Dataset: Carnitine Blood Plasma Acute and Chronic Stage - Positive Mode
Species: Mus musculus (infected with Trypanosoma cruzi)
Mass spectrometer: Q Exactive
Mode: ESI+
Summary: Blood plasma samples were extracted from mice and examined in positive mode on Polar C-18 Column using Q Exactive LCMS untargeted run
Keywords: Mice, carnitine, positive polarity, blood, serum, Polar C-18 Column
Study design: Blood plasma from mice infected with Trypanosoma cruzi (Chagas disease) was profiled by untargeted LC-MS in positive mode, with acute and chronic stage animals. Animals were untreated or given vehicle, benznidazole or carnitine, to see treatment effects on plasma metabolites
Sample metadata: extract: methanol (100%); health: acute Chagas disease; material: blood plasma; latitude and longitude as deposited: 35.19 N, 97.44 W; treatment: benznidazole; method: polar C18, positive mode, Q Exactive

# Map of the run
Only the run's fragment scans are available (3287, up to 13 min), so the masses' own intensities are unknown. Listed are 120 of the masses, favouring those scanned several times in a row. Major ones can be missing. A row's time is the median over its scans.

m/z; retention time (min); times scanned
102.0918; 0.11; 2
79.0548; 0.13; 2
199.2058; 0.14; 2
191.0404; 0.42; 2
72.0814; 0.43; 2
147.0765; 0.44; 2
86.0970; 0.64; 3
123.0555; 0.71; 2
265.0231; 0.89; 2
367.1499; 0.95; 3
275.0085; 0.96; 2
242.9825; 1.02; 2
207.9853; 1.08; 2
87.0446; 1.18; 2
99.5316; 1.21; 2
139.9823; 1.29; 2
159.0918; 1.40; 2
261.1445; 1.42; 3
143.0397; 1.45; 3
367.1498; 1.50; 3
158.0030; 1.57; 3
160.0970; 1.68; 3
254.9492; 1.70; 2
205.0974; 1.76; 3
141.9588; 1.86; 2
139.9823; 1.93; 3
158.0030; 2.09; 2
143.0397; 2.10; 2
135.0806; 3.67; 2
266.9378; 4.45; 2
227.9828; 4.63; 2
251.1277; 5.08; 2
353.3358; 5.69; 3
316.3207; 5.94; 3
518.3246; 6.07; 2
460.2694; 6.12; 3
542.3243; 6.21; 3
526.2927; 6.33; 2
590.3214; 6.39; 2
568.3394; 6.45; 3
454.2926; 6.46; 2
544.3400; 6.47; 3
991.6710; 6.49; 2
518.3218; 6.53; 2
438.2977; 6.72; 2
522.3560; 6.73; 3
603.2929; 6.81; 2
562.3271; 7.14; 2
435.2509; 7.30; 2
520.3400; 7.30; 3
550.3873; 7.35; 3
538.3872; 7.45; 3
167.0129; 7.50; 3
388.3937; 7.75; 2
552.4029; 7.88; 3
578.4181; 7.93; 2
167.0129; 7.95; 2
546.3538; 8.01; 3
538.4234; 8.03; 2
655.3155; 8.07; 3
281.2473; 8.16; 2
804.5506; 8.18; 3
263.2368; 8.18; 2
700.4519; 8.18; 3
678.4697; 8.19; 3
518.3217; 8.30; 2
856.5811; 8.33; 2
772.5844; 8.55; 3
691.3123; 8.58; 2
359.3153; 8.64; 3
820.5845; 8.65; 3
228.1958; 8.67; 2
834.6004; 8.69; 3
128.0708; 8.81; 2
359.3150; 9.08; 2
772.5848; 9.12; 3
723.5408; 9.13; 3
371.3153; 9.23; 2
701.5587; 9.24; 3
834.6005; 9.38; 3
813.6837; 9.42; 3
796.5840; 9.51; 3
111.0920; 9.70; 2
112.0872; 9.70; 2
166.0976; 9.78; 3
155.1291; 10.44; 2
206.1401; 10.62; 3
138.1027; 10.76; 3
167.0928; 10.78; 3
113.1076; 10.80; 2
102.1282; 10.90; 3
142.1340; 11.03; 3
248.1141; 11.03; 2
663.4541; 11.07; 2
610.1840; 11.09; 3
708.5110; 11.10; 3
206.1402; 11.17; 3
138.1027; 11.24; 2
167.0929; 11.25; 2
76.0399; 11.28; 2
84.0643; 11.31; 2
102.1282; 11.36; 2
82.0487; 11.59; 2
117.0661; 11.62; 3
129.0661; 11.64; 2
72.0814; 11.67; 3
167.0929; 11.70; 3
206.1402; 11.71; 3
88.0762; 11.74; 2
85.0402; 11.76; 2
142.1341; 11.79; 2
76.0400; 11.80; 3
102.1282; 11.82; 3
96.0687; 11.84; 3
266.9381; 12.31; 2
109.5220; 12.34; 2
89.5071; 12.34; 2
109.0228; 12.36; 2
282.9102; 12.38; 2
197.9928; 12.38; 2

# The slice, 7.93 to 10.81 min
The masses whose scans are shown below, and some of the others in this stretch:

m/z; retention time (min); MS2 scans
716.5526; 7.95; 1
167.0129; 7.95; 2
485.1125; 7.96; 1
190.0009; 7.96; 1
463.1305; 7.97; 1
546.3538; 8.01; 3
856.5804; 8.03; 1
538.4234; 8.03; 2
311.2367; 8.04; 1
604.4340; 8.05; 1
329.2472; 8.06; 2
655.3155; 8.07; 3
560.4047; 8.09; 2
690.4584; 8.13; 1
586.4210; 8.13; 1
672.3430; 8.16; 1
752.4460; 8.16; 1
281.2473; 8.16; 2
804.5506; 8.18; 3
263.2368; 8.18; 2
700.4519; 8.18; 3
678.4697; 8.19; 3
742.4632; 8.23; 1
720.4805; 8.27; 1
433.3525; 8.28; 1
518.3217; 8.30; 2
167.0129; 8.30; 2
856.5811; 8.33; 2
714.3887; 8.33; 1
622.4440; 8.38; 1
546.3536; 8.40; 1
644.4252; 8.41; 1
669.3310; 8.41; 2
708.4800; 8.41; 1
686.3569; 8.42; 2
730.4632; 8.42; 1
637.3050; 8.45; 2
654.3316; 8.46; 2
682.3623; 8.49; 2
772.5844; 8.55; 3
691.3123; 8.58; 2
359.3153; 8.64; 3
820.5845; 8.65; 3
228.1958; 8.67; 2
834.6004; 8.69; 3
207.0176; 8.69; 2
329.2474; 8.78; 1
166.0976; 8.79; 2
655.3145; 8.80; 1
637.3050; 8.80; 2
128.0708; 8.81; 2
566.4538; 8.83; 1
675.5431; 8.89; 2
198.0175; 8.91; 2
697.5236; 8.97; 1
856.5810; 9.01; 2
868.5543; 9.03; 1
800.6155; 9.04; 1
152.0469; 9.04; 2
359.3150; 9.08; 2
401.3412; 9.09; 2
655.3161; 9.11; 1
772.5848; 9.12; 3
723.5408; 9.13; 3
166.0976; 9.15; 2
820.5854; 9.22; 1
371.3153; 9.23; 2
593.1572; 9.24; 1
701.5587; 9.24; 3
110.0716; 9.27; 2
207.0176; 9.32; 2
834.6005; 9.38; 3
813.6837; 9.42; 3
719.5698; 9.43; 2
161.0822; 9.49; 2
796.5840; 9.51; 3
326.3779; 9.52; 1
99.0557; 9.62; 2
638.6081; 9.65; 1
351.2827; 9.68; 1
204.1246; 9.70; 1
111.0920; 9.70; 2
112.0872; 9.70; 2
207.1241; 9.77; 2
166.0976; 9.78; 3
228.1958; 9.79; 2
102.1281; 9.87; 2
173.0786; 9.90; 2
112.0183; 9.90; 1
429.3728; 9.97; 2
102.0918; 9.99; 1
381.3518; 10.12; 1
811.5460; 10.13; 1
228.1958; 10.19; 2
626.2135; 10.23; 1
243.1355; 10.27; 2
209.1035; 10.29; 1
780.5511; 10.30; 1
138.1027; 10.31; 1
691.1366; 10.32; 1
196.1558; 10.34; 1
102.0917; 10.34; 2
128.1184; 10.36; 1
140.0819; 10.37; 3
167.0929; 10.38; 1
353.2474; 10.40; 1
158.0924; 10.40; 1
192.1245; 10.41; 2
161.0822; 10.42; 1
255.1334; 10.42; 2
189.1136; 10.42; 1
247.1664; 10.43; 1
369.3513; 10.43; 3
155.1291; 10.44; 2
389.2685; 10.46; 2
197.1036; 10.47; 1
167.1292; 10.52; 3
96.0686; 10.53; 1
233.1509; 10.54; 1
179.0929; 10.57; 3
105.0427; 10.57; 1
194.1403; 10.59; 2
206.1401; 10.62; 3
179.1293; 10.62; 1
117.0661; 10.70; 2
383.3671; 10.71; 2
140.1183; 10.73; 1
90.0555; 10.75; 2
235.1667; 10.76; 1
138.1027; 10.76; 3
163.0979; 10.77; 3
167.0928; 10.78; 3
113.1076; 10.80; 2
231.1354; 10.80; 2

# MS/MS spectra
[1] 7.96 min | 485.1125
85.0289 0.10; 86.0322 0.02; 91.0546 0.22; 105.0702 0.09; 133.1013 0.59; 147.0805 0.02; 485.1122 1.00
Ion formula C23H21F3N2NaO3S+; adduct and structure open. Another ion of the same compound would help confirm this.
Peaks:
  485.1122 C23H21F3N2NaO3S+ precursor
  133.1013 C10H13+
  105.0702 C8H9+
  91.0546 C7H7+
  85.0289 C4H5O2+

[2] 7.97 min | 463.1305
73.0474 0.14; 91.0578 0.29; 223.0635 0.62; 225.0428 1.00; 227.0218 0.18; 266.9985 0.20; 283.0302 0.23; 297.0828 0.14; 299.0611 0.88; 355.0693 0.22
C23H25F3N2O5S, [M+H-2H2O]+, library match (level 2). SMILES N1(S(=O)(=O)c2cccc3c2CC(C(=O)O)C3)C(C)CN(c2ccc(OC(F)(F)F)cc2)CC1C No standard was run, so an isomer is possible.
Peaks:
  355.0693 C19H10F3N2O2+
  299.0611 C16H13NO3S+•
  297.0828 C20H10FN2+
  283.0302 C15H9NO3S+•
  227.0218 C10H7F2NOS+•
  91.0578 C4H11S+

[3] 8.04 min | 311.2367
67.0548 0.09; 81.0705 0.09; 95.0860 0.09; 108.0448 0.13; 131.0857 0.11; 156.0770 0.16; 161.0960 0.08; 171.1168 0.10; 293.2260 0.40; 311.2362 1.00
Tentative composition C22H31O+.
Peaks:
  311.2362 C22H31O+ precursor
  293.2260 C22H29+
  171.1168 C13H15+
  161.0960 C11H13O+
  131.0857 C10H11+
  95.0860 C7H11+
  81.0705 C6H9+
  67.0548 C5H7+

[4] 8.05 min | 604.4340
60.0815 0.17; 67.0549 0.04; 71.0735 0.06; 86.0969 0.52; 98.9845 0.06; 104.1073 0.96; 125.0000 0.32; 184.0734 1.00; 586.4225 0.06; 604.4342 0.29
[M+H]+ of LPC 24:2, C32H62NO7P (rule-based lipid annotation). The chain is known only by its carbons and double bonds.
Peaks:
  604.4342 C32H63NO7P+ precursor
  586.4225 C32H61NO6P+
  184.0734 C5H15NO4P+
  125.0000 C2H6O4P+
  104.1073 C5H14NO+
  98.9845 H4O4P+
  86.0969 C5H12N+
  60.0815 C3H10N+

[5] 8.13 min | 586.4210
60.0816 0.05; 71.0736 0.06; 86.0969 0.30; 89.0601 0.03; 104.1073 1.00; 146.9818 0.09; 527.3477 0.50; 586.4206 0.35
Probably LPC O-22:1, C30H62NO6P, as [M+Na]+.
Peaks:
  586.4206 C30H62NNaO6P+ precursor
  527.3477 C27H53NaO6P+
  146.9818 C2H5NaO4P+
  104.1073 C5H14NO+
  86.0969 C5H12N+
  60.0816 C3H10N+

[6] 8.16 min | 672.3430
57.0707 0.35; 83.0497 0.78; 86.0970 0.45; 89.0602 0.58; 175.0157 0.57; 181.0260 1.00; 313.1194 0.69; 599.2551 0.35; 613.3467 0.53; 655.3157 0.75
C28H51N5NaO12+ fits the precursor's mass; [M+Na]+ of C28H51N5O12. Structure not assigned.
Peaks:
  655.3157 C28H48N4NaO12+
  613.3467 C27H50N4NaO10+
  599.2551 C24H40N4NaO12+
  313.1194 C17H17N2O4+
  89.0602 C4H9O2+
  86.0970 C5H12N+
  83.0497 C5H7O+
  57.0707 C4H9+

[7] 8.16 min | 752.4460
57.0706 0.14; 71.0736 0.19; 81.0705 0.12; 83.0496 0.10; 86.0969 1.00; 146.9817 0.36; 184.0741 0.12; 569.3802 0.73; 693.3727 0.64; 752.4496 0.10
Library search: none. No confident formula. Losses from the precursor: C3H9N to 693.3727. By mass alone: 86.0969 C5H12N+, 83.0496 C5H7O+, 81.0705 C6H9+, 57.0706 C4H9+.

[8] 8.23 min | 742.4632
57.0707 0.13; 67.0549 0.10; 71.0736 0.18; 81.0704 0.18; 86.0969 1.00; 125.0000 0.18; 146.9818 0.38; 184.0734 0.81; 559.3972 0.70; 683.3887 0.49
Tentative composition C37H70NNaO10P+. Another ion of the same compound would help confirm this.
Peaks:
  683.3887 C34H61NaO10P+
  146.9818 C2H5NaO4P+
  86.0969 C5H12N+
  81.0704 C6H9+
  67.0549 C5H7+
  57.0707 C4H9+

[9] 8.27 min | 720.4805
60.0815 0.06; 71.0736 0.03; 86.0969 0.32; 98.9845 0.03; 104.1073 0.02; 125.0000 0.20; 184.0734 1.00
Tentative composition C37H71NO10P+. Likely class: Glycerophospholipids.
Peaks:
  184.0734 C5H15NO4P+
  125.0000 C2H6O4P+
  86.0969 C5H12N+
  60.0815 C3H10N+

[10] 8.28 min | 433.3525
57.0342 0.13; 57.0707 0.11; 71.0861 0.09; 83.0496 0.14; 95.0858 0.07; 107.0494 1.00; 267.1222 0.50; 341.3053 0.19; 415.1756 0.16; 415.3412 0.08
C24H49O6+; most likely C24H48O6 as [M+H]+. No structure assigned.
Candidates for C24H48O6 [M+H]+, with the chance of each:
  3-(2,3-Dihydroxypropoxy)-2-hydroxypropyl stearate, CCCCCCCCCCCCCCCCCC(=O)OCC(O)COCC(O)CO 47%
  CCCCCCCCCCCCCCCCCC(=O)OC(CO)COCC(O)CO 7%
  [2-(2,3-dihydroxypropoxy)-3-hydroxypropyl] octadecanoate, CCCCCCCCCCCCCCCCCC(=O)OCC(CO)OCC(O)CO 5%
  CC(C)CCCCCCCCCCCCCCC(=O)OCC(O)COCC(O)CO 4%
  not listed 37%
Peaks:
  341.3053 C21H41O3+
  107.0494 C7H7O+
  95.0858 C7H11+
  83.0496 C5H7O+
  71.0861 C5H11+
  57.0707 C4H9+
  57.0342 C3H5O+

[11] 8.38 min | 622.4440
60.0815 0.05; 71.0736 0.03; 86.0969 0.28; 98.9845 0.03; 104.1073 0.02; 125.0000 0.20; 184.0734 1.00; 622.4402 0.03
Lipid: PC 24:0 (C32H64NO8P, [M+H]+).
Peaks:
  622.4402 C32H65NO8P+ precursor
  184.0734 C5H15NO4P+
  125.0000 C2H6O4P+
  86.0969 C5H12N+
  60.0815 C3H10N+

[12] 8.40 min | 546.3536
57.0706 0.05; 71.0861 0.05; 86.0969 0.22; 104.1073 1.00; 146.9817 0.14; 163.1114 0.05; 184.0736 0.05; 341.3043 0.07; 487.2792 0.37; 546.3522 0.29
C26H54NNaO7P+; most likely C26H54NO7P as [M+Na]+. No structure assigned. Likely class: Glycerophospholipids.
Peaks:
  546.3522 C26H54NNaO7P+ precursor
  487.2792 C23H45NaO7P+
  163.1114 C11H15O+
  146.9817 C2H5NaO4P+
  104.1073 C5H14NO+
  86.0969 C5H12N+
  71.0861 C5H11+
  57.0706 C4H9+

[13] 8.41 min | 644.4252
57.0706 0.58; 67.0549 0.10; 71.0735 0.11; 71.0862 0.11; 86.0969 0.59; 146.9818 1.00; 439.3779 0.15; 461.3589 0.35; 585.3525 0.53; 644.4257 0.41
Appears at about the same time as scan 11, and the two masses fit one molecule, C32H64NO8P, as [M+H]+ there and [M+Na]+ here. So this ion is probably C32H64NNaO8P+.
Peaks:
  644.4257 C32H64NNaO8P+ precursor
  146.9818 C2H5NaO4P+
  86.0969 C5H12N+
  71.0862 C5H11+
  67.0549 C5H7+
  57.0706 C4H9+

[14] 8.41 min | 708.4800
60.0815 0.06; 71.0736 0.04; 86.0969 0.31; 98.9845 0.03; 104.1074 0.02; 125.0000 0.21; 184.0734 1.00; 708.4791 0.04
Ion formula C36H71NO10P+; adduct and structure open. Likely class: Glycerophospholipids.
Peaks:
  708.4791 C36H71NO10P+ precursor
  184.0734 C5H15NO4P+
  125.0000 C2H6O4P+
  86.0969 C5H12N+
  60.0815 C3H10N+

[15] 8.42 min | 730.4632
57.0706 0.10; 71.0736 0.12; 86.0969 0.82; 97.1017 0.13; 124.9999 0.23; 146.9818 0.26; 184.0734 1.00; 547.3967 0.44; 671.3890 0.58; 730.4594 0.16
Ion formula C36H70NNaO10P+; adduct and structure open. Another ion of the same compound would help confirm this.
Peaks:
  730.4594 C36H70NNaO10P+ precursor
  671.3890 C33H61NaO10P+
  547.3967 C31H56NaO6+
  146.9818 C2H5NaO4P+
  97.1017 C7H13+
  86.0969 C5H12N+
  57.0706 C4H9+

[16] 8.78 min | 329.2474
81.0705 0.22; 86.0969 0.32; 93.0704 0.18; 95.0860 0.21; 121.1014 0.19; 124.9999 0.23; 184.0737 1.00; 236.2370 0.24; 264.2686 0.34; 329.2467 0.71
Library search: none. No confident formula. By mass alone: 121.1014 C9H13+, 95.0860 C7H11+, 93.0704 C7H9+, 86.0969 C5H12N+, 81.0705 C6H9+.

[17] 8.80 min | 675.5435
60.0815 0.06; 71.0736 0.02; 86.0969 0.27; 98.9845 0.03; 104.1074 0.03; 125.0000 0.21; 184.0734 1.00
Level 3: SM 32:1;O2 | C37H75N2O6P | [M+H]+. Only the total of carbons and double bonds is known.
Peaks:
  184.0734 C5H15NO4P+
  125.0000 C2H6O4P+
  86.0969 C5H12N+
  60.0815 C3H10N+

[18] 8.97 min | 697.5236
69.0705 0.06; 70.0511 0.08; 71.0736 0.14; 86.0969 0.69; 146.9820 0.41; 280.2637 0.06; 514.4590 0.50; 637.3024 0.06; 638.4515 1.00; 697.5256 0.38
Elutes with scan 17, and together they fit one molecule, C37H75N2O6P, as [M+H]+ there and [M+Na]+ here. The ion is then C37H75N2NaO6P+.
Peaks:
  697.5256 C37H75N2NaO6P+ precursor
  638.4515 C34H66NNaO6P+
  514.4590 C32H61NNaO2+
  280.2637 C18H34NO+
  146.9820 C2H5NaO4P+
  86.0969 C5H12N+
  69.0705 C5H9+

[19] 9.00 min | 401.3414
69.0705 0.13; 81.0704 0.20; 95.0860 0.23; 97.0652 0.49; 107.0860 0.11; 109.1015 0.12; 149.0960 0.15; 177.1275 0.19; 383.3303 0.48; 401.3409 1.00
Likely 7-alpha-hydroxy-4-cholesten-3-one, CC(C)CCCC(C)C1CCC2C3C(O)CC4=CC(=O)CCC4(C)C3CCC12C or a close isomer (C27H44O2, [M+H]+).
Candidates for C27H44O2 [M+H]+, with the chance of each:
  7-alpha-hydroxy-4-cholesten-3-one, CC(C)CCCC(C)C1CCC2C3C(O)CC4=CC(=O)CCC4(C)C3CCC12C 37%
  CC(C)CCCC(C)C1CCC2C3CC(O)C4=CC(=O)CCC4(C)C3CCC12C 9%
  alfacalcidol, C=C1C(=CC=C2CCCC3(C)C2CCC3C(C)CCCC(C)C)CC(O)CC1O 6%
  CC(C)CCCC(C)C1CCC2C3CCC4=CC(=O)CC(O)C4(C)C3CCC12C 5%
  C=C1CC(O)C(O)CC1=CC=C1CCCC2(C)C1CCC2C(C)CCCC(C)C 4%
  not listed 39%
Peaks:
  401.3409 C27H45O2+ precursor
  383.3303 C27H43O+
  177.1275 C12H17O+
  149.0960 C10H13O+
  109.1015 C8H13+
  107.0860 C8H11+
  97.0652 C6H9O+
  95.0860 C7H11+
  81.0704 C6H9+
  69.0705 C5H9+

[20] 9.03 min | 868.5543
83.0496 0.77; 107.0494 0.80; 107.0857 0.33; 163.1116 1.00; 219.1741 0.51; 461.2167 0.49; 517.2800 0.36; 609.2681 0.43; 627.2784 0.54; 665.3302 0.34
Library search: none. No confident formula. By mass alone: 107.0857 C8H11+, 107.0494 C7H7O+, 83.0496 C5H7O+.

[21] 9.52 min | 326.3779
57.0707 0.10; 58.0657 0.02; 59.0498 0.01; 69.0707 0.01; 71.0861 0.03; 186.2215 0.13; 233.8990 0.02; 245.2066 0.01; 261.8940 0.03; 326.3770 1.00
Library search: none. Formula candidates: C22H48N+ 0.79. Assuming C22H48N+: fragments: 186.2215 C12H28N+, 71.0861 C5H11+, 69.0707 C5H9+, 58.0657 C3H8N+, 57.0707 C4H9+.

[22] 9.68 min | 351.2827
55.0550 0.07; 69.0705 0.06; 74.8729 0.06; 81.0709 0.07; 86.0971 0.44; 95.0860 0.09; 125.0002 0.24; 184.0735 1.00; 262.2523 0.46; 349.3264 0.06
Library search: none. No confident formula. By mass alone: 95.0860 C7H11+, 86.0971 C5H12N+, 81.0709 C6H9+, 69.0705 C5H9+, 55.0550 C4H7+.

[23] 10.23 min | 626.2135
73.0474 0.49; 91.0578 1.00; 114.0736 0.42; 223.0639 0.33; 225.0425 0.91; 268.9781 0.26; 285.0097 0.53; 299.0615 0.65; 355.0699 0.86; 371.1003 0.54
Likely siloxane background ion.

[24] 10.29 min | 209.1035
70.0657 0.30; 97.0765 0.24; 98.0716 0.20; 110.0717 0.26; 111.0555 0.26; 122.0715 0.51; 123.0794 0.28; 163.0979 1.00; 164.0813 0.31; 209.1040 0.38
Ion formula C9H13N4O2+; adduct and structure open. Likely class: Carboxylic acids and derivatives.
Candidates for C9H14N4O3 [M+H-H2O]+, with the chance of each:
  Carnosine, NCCC(=O)NC(Cc1cnc[nH]1)C(=O)O 22%
  not listed 78%
Peaks:
  209.1040 C9H13N4O2+ precursor
  163.0979 C8H11N4+
  123.0794 C6H9N3+•
  122.0715 C6H8N3+
  111.0555 C5H7N2O+
  110.0717 C5H8N3+
  98.0716 C4H8N3+
  97.0765 C5H9N2+
  70.0657 C4H8N+

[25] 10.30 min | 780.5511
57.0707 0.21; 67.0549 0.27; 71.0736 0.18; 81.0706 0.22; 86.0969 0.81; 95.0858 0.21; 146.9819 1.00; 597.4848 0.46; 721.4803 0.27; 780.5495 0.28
C42H80NNaO8P+; most likely C42H80NO8P as [M+Na]+. No structure assigned.
Peaks:
  780.5495 C42H80NNaO8P+ precursor
  721.4803 C39H71NaO8P+
  146.9819 C2H5NaO4P+
  95.0858 C7H11+
  86.0969 C5H12N+
  81.0706 C6H9+
  67.0549 C5H7+
  57.0707 C4H9+

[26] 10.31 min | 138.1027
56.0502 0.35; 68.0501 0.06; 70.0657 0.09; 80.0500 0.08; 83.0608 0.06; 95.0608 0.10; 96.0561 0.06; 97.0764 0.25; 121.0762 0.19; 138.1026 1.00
Ion formula C7H12N3+; adduct and structure open.
Peaks:
  138.1026 C7H12N3+ precursor
  121.0762 C7H9N2+
  97.0764 C5H9N2+
  96.0561 C4H6N3+
  95.0608 C5H7N2+
  83.0608 C4H7N2+
  80.0500 C5H6N+
  70.0657 C4H8N+
  68.0501 C4H6N+
  56.0502 C3H6N+

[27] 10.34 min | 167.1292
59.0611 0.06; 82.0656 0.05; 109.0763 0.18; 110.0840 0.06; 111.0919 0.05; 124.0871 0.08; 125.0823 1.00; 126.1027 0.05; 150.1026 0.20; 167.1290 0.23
C8H15N4+; most likely C8H14N4 as [M+H]+. No structure assigned.
Peaks:
  167.1290 C8H15N4+ precursor
  150.1026 C8H12N3+
  126.1027 C6H12N3+
  125.0823 C5H9N4+
  124.0871 C6H10N3+
  111.0919 C6H11N2+
  109.0763 C6H9N2+
  82.0656 C5H8N+
  59.0611 C2H7N2+

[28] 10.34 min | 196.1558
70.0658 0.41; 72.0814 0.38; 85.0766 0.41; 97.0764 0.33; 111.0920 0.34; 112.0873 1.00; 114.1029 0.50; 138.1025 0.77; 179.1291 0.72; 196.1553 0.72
Ion formula C9H18N5+; adduct and structure open.
Peaks:
  196.1553 C9H18N5+ precursor
  179.1291 C9H15N4+
  138.1025 C7H12N3+
  114.1029 C5H12N3+
  112.0873 C5H10N3+
  111.0920 C6H11N2+
  97.0764 C5H9N2+
  85.0766 C4H9N2+
  72.0814 C4H10N+
  70.0658 C4H8N+

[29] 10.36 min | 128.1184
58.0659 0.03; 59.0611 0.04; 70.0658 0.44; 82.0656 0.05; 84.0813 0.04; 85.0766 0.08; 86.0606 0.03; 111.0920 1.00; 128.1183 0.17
Ion formula C6H14N3+; adduct and structure open.
Candidates for C6H13N3 [M+H]+, with the chance of each:
  (2-methyl-1,4,5,6-tetrahydropyrimidin-6-yl)methanamine, CC1=NCCC(CN)N1 12%
  3-(3-aminopropylamino)propanenitrile, N#CCCNCCCN 6%
  not listed 82%
Peaks:
  128.1183 C6H14N3+ precursor
  111.0920 C6H11N2+
  85.0766 C4H9N2+
  82.0656 C5H8N+
  70.0658 C4H8N+
  59.0611 C2H7N2+

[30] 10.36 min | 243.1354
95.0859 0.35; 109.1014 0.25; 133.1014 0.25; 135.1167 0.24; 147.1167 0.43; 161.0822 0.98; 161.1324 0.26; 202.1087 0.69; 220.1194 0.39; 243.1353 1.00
Ion formula C12H15N6+; adduct and structure open. Another ion of the same compound would help confirm this.
Peaks:
  243.1353 C12H15N6+ precursor
  202.1087 C10H12N5+
  161.0822 C8H9N4+
  109.1014 C8H13+
  95.0859 C7H11+

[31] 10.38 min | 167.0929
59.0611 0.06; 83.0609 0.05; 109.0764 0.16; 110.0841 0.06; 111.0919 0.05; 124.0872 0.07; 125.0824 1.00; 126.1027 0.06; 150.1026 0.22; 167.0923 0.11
Ion formula C7H11N4O+; adduct and structure open.
Peaks:
  167.0923 C7H11N4O+ precursor
  125.0824 C5H9N4+
  124.0872 C6H10N3+
  111.0919 C6H11N2+
  109.0764 C6H9N2+
  83.0609 C4H7N2+
  59.0611 C2H7N2+

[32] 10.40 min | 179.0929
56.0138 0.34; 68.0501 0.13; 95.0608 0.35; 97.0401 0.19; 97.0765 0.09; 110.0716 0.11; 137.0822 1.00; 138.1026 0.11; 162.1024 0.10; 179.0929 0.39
Ion formula C8H11N4O+; adduct and structure open.
Peaks:
  179.0929 C8H11N4O+ precursor
  137.0822 C6H9N4+
  110.0716 C5H8N3+
  97.0765 C5H9N2+
  97.0401 C4H5N2O+
  95.0608 C5H7N2+
  68.0501 C4H6N+
  56.0138 C2H2NO+

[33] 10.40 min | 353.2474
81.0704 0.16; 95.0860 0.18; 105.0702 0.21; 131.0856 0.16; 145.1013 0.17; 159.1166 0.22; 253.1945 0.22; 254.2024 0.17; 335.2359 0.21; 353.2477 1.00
Ion formula C24H33O2+; adduct and structure open. Possibly formed in the source.
Peaks:
  353.2477 C24H33O2+ precursor
  159.1166 C12H15+
  145.1013 C11H13+
  131.0856 C10H11+
  105.0702 C8H9+
  95.0860 C7H11+
  81.0704 C6H9+

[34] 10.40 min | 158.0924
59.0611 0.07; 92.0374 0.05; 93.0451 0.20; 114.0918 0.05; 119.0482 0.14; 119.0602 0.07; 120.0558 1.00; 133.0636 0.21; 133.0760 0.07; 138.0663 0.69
Tentative composition C6H12N3O2+.

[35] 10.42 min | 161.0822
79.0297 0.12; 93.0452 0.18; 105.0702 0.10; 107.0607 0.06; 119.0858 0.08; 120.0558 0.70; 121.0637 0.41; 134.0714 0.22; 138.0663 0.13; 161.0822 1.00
Level 3: related to the [M+H-H2O]+ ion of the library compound, CCc1noc(C2CN=CNC2)n1, with -H2 (-2.0157 Da). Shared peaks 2, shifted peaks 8. That gives C8H9N4+. The formula is firmer than the structure.
Peaks:
  161.0822 C8H9N4+ precursor
  134.0714 C7H8N3+
  121.0637 C6H7N3+•
  120.0558 C6H6N3+
  93.0452 C5H5N2+
  79.0297 C4H3N2+

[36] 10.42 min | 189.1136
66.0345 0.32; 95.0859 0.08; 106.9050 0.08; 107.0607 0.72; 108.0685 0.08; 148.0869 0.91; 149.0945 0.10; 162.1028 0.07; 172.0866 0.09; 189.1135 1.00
Ion formula C10H13N4+; adduct and structure open.
Peaks:
  189.1135 C10H13N4+ precursor
  172.0866 C10H10N3+
  162.1028 C9H12N3+
  149.0945 C8H11N3+•
  148.0869 C8H10N3+
  107.0607 C6H7N2+
  95.0859 C7H11+
  66.0345 C4H4N+

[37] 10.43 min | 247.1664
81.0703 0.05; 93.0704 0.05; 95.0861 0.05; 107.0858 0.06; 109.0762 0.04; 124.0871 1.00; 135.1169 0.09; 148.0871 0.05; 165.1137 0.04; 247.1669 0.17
Tentative composition C12H19N6+.
Peaks:
  247.1669 C12H19N6+ precursor
  165.1137 C8H13N4+
  148.0871 C8H10N3+
  124.0871 C6H10N3+
  109.0762 C6H9N2+
  107.0858 C8H11+
  95.0861 C7H11+
  93.0704 C7H9+
  81.0703 C6H9+

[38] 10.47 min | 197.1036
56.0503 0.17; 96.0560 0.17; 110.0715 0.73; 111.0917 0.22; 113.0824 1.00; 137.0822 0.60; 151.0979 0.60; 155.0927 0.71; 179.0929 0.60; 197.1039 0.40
Tentative composition C8H13N4O2+.
Peaks:
  197.1039 C8H13N4O2+ precursor
  179.0929 C8H11N4O+
  155.0927 C6H11N4O+
  151.0979 C7H11N4+
  137.0822 C6H9N4+
  113.0824 C4H9N4+
  111.0917 C6H11N2+
  110.0715 C5H8N3+
  96.0560 C4H6N3+
  56.0503 C3H6N+

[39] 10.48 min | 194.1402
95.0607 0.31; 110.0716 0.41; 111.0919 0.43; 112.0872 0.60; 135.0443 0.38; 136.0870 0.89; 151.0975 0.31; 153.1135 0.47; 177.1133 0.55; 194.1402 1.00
Ion formula C9H16N5+; adduct and structure open.
Peaks:
  194.1402 C9H16N5+ precursor
  153.1135 C7H13N4+
  151.0975 C7H11N4+
  136.0870 C7H10N3+
  112.0872 C5H10N3+
  111.0919 C6H11N2+
  110.0716 C5H8N3+
  95.0607 C5H7N2+

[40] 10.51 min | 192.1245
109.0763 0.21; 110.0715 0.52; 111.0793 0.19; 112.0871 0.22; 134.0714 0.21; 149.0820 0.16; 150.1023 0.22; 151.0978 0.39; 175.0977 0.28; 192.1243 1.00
Ion formula C9H14N5+; adduct and structure open.
Peaks:
  192.1243 C9H14N5+ precursor
  175.0977 C9H11N4+
  151.0978 C7H11N4+
  150.1023 C8H12N3+
  149.0820 C7H9N4+
  134.0714 C7H8N3+
  112.0871 C5H10N3+
  110.0715 C5H8N3+
  109.0763 C6H9N2+

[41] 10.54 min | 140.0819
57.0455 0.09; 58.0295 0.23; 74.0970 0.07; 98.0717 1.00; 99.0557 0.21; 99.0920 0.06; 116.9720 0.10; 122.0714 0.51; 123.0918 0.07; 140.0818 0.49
Ion formula C6H10N3O+; adduct and structure open.
Peaks:
  140.0818 C6H10N3O+ precursor
  122.0714 C6H8N3+
  99.0557 C4H7N2O+
  98.0717 C4H8N3+
  58.0295 C2H4NO+
  57.0455 C2H5N2+

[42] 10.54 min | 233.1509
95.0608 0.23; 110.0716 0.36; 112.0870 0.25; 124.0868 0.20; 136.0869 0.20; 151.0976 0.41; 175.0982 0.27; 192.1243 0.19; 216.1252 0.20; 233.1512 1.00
Ion formula C11H17N6+; adduct and structure open. Another ion of the same compound would help confirm this.
Peaks:
  233.1512 C11H17N6+ precursor
  216.1252 C11H14N5+
  192.1243 C9H14N5+
  175.0982 C9H11N4+
  151.0976 C7H11N4+
  136.0869 C7H10N3+
  124.0868 C6H10N3+
  112.0870 C5H10N3+
  110.0716 C5H8N3+
  95.0608 C5H7N2+

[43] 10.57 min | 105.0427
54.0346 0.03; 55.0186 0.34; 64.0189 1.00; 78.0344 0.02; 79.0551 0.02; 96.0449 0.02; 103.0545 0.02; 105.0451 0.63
Ion formula C6H5N2+; adduct and structure open.
Peaks:
  105.0451 C6H5N2+ precursor
  64.0189 C4H2N+

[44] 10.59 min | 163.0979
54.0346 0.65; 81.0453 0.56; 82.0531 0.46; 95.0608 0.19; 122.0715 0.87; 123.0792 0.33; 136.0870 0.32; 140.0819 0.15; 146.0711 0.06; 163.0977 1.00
Ion formula C8H11N4+; adduct and structure open.
Peaks:
  163.0977 C8H11N4+ precursor
  146.0711 C8H8N3+
  136.0870 C7H10N3+
  123.0792 C6H9N3+•
  122.0715 C6H8N3+
  95.0608 C5H7N2+
  81.0453 C4H5N2+
  54.0346 C3H4N+

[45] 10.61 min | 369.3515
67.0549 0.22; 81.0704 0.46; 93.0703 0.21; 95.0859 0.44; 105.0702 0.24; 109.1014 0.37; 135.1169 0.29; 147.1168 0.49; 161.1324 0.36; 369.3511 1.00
Ion formula C27H45+; adduct and structure open.
Peaks:
  369.3511 C27H45+ precursor
  161.1324 C12H17+
  147.1168 C11H15+
  135.1169 C10H15+
  109.1014 C8H13+
  105.0702 C8H9+
  95.0859 C7H11+
  93.0703 C7H9+
  81.0704 C6H9+
  67.0549 C5H7+

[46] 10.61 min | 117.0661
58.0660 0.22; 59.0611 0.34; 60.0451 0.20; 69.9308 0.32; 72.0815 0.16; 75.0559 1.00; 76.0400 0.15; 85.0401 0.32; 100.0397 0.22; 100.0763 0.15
C4H9N2O2+; most likely C4H8N2O2 as [M+H]+. No structure assigned.
Candidates for C4H8N2O2 [M+H]+, with the chance of each:
  CC(=O)NNC(C)=O 13%
  N-Acetylglycinamide, CC(=O)NCC(N)=O 4%
  not listed 83%
Peaks:
  100.0397 C4H6NO2+
  85.0401 C3H5N2O+
  76.0400 C2H6NO2+
  75.0559 C2H7N2O+
  60.0451 C2H6NO+
  59.0611 C2H7N2+
  58.0660 C3H8N+

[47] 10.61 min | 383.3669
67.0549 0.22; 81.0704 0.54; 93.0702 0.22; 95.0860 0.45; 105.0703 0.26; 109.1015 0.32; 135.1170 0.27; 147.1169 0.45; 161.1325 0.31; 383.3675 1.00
Ion formula C28H47+; adduct and structure open.
Candidates, with the chance of each:
  Campesterol, CC(C)C(C)CCC(C)C1CCC2C3CC=C4CC(O)CCC4(C)C3CCC12C as [M+H-H2O]+ 26%
  6alpha-hydroxycampestanol, CC(C)C(C)CCC(C)C1CCC2C3CC(O)C4CC(O)CCC4(C)C3CCC12C as [M+H-2H2O]+ 4%
  not listed 70%
Peaks:
  383.3675 C28H47+ precursor
  161.1325 C12H17+
  147.1169 C11H15+
  135.1170 C10H15+
  109.1015 C8H13+
  105.0703 C8H9+
  95.0860 C7H11+
  93.0702 C7H9+
  81.0704 C6H9+
  67.0549 C5H7+

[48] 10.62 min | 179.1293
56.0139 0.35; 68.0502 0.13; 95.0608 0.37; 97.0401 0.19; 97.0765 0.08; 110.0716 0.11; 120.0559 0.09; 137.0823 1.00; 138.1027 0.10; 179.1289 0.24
Ion formula C9H15N4+; adduct and structure open.
Peaks:
  179.1289 C9H15N4+ precursor
  138.1027 C7H12N3+
  137.0823 C6H9N4+
  120.0559 C6H6N3+
  110.0716 C5H8N3+
  97.0765 C5H9N2+
  95.0608 C5H7N2+
  68.0502 C4H6N+

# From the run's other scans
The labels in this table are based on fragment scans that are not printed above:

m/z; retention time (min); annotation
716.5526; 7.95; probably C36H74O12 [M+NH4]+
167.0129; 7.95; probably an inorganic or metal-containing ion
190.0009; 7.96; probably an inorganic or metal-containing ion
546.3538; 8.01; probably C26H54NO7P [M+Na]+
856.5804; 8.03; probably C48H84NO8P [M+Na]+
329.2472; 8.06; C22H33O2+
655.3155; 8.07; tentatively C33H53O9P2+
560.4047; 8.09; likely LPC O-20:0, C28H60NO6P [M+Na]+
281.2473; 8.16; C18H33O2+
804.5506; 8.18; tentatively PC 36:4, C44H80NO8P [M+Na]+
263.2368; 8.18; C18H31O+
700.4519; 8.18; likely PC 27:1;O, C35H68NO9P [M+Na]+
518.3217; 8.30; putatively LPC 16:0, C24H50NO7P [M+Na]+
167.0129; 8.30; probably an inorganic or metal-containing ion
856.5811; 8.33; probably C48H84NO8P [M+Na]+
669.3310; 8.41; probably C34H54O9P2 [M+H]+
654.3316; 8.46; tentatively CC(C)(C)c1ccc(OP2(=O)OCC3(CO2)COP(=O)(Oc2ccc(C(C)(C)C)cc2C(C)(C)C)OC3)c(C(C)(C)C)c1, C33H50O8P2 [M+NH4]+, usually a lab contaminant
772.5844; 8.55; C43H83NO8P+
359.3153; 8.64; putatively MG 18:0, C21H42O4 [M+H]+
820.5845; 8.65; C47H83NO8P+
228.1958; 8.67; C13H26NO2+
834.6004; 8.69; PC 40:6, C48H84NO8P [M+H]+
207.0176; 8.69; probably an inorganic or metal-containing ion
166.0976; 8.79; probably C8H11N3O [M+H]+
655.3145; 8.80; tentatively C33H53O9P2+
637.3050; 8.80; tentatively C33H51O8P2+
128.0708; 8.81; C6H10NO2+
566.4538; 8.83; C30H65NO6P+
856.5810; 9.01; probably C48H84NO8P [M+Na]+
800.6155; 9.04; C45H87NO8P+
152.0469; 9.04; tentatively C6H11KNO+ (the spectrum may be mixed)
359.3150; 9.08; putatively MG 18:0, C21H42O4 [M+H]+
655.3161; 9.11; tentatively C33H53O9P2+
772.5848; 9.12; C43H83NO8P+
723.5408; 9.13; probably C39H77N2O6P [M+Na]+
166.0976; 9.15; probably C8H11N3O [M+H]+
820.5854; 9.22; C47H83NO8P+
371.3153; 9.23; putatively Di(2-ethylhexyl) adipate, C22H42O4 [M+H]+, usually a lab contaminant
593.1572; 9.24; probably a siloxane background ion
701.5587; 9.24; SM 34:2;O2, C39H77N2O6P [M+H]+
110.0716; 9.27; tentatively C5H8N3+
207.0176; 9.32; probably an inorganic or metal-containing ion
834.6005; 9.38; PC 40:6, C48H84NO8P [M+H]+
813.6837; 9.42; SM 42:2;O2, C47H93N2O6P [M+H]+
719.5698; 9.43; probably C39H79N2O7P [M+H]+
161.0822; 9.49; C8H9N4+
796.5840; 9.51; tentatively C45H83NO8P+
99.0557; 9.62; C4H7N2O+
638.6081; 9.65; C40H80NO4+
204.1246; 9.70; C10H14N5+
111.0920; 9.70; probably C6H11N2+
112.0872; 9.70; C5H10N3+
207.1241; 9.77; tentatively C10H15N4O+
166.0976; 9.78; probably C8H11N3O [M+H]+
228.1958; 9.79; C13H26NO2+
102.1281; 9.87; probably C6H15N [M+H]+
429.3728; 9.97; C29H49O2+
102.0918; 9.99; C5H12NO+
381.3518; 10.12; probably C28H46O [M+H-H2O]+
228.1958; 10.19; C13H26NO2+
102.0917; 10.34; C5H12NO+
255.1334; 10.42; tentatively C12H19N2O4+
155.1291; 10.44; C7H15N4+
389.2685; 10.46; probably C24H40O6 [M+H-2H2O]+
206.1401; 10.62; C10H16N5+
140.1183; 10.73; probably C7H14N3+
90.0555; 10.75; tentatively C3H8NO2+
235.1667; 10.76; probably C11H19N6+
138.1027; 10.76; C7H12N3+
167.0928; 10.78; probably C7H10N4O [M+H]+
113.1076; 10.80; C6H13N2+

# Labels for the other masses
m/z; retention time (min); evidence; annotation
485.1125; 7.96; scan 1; probably C23H21F3N2NaO3S+
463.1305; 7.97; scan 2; putatively CC1CN(c2ccc(OC(F)(F)F)cc2)CC(C)N1S(=O)(=O)c1cccc2c1CC(C(=O)O)C2, C23H25F3N2O5S [M+H-2H2O]+
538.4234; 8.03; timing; probably [M+H]+ of the molecule that gives 560.4047 (likely LPC O-20:0)
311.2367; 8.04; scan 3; tentatively C22H31O+
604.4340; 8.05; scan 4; LPC 24:2, C32H62NO7P [M+H]+
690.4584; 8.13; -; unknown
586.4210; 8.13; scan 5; likely LPC O-22:1, C30H62NO6P [M+Na]+
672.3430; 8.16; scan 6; probably C28H51N5O12 [M+Na]+
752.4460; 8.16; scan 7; unknown
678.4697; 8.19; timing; probably [M+H]+ of the molecule that gives 700.4519 (likely PC 27:1;O)
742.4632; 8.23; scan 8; tentatively C37H70NNaO10P+
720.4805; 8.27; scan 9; tentatively C37H71NO10P+
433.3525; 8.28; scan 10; probably C24H48O6 [M+H]+
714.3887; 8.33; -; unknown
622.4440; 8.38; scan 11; PC 24:0, C32H64NO8P [M+H]+
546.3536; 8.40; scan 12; probably C26H54NO7P [M+Na]+
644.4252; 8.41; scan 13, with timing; probably [M+Na]+ of the molecule that gives 622.4440 (PC 24:0)
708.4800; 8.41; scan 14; C36H71NO10P+
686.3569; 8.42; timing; probably [M+NH4]+ of the molecule that gives 669.3310 (C34H54O9P2)
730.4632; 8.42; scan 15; probably C36H70NNaO10P+
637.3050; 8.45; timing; probably [M+H]+ of the molecule that gives 654.3316 (C33H50O8P2), usually a lab contaminant
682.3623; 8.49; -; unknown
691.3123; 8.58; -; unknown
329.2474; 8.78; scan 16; unknown
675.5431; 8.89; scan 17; SM 32:1;O2, C37H75N2O6P [M+H]+
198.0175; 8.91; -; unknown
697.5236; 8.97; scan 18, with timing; probably [M+Na]+ of the molecule that gives 675.5431 (SM 32:1;O2)
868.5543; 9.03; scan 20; unknown
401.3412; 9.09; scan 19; likely 7-alpha-hydroxy-4-cholesten-3-one or an isomer, C27H44O2 [M+H]+
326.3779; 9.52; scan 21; unknown
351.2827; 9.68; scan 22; unknown
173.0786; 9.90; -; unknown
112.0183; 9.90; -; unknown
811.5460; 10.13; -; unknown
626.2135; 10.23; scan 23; probably a siloxane background ion
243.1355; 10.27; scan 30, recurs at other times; probably C12H15N6+ (perhaps background, or a peak's tail)
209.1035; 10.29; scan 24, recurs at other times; C9H13N4O2+ (perhaps background, or a peak's tail)
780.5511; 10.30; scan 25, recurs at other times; probably C42H80NO8P [M+Na]+ (perhaps background, or a peak's tail)
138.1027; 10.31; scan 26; C7H12N3+
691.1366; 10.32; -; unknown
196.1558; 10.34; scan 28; C9H18N5+
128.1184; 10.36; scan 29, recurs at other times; C6H14N3+ (perhaps background, or a peak's tail)
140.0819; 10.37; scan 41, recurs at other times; C6H10N3O+ (perhaps background, or a peak's tail)
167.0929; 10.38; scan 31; C7H11N4O+
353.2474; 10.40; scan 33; C24H33O2+
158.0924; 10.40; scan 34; tentatively C6H12N3O2+
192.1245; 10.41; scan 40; C9H14N5+
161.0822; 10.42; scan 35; C8H9N4+
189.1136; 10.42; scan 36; C10H13N4+
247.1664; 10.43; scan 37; tentatively C12H19N6+
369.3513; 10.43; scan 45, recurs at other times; C27H45+ (perhaps background, or a peak's tail)
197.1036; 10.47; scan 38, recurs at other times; tentatively C8H13N4O2+ (perhaps background, or a peak's tail)
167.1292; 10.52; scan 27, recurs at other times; probably C8H14N4 [M+H]+ (perhaps background, or a peak's tail)
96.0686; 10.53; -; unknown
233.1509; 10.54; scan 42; probably C11H17N6+
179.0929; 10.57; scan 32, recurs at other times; C8H11N4O+ (perhaps background, or a peak's tail)
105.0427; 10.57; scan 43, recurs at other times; C6H5N2+ (perhaps background, or a peak's tail)
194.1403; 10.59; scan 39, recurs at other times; C9H16N5+ (perhaps background, or a peak's tail)
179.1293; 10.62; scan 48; C9H15N4+
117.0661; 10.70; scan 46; probably C4H8N2O2 [M+H]+
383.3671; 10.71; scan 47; C28H47+
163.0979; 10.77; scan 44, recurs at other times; C8H11N4+ (perhaps background, or a peak's tail)
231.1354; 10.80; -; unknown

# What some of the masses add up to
- At 8.09 min, 2 masses probably come from one molecule, likely LPC O-20:0 (C28H60NO6P): 560.4047 [M+Na]+ and 538.4234 [M+H]+.
- At 8.18 min, 2 masses probably come from one molecule, likely PC 27:1;O (C35H68NO9P): 700.4519 [M+Na]+ and 678.4697 [M+H]+.
- At 8.38 min, 2 masses probably come from one molecule, PC 24:0 (C32H64NO8P): 622.4440 [M+H]+ and 644.4252 [M+Na]+.
- At 8.41 min, 2 masses probably come from one molecule, C34H54O9P2: 669.3310 [M+H]+ and 686.3569 [M+NH4]+.
- At 8.46 min, 2 masses probably come from one molecule, tentatively CC(C)(C)c1ccc(OP2(=O)OCC3(CO2)COP(=O)(Oc2ccc(C(C)(C)C)cc2C(C)(C)C)OC3)c(C(C)(C)C)c1 (C33H50O8P2), usually a lab contaminant: 654.3316 [M+NH4]+ and 637.3050 [M+H]+.
- At 8.89 min, 2 masses probably come from one molecule, SM 32:1;O2 (C37H75N2O6P): 675.5431 [M+H]+ and 697.5236 [M+Na]+.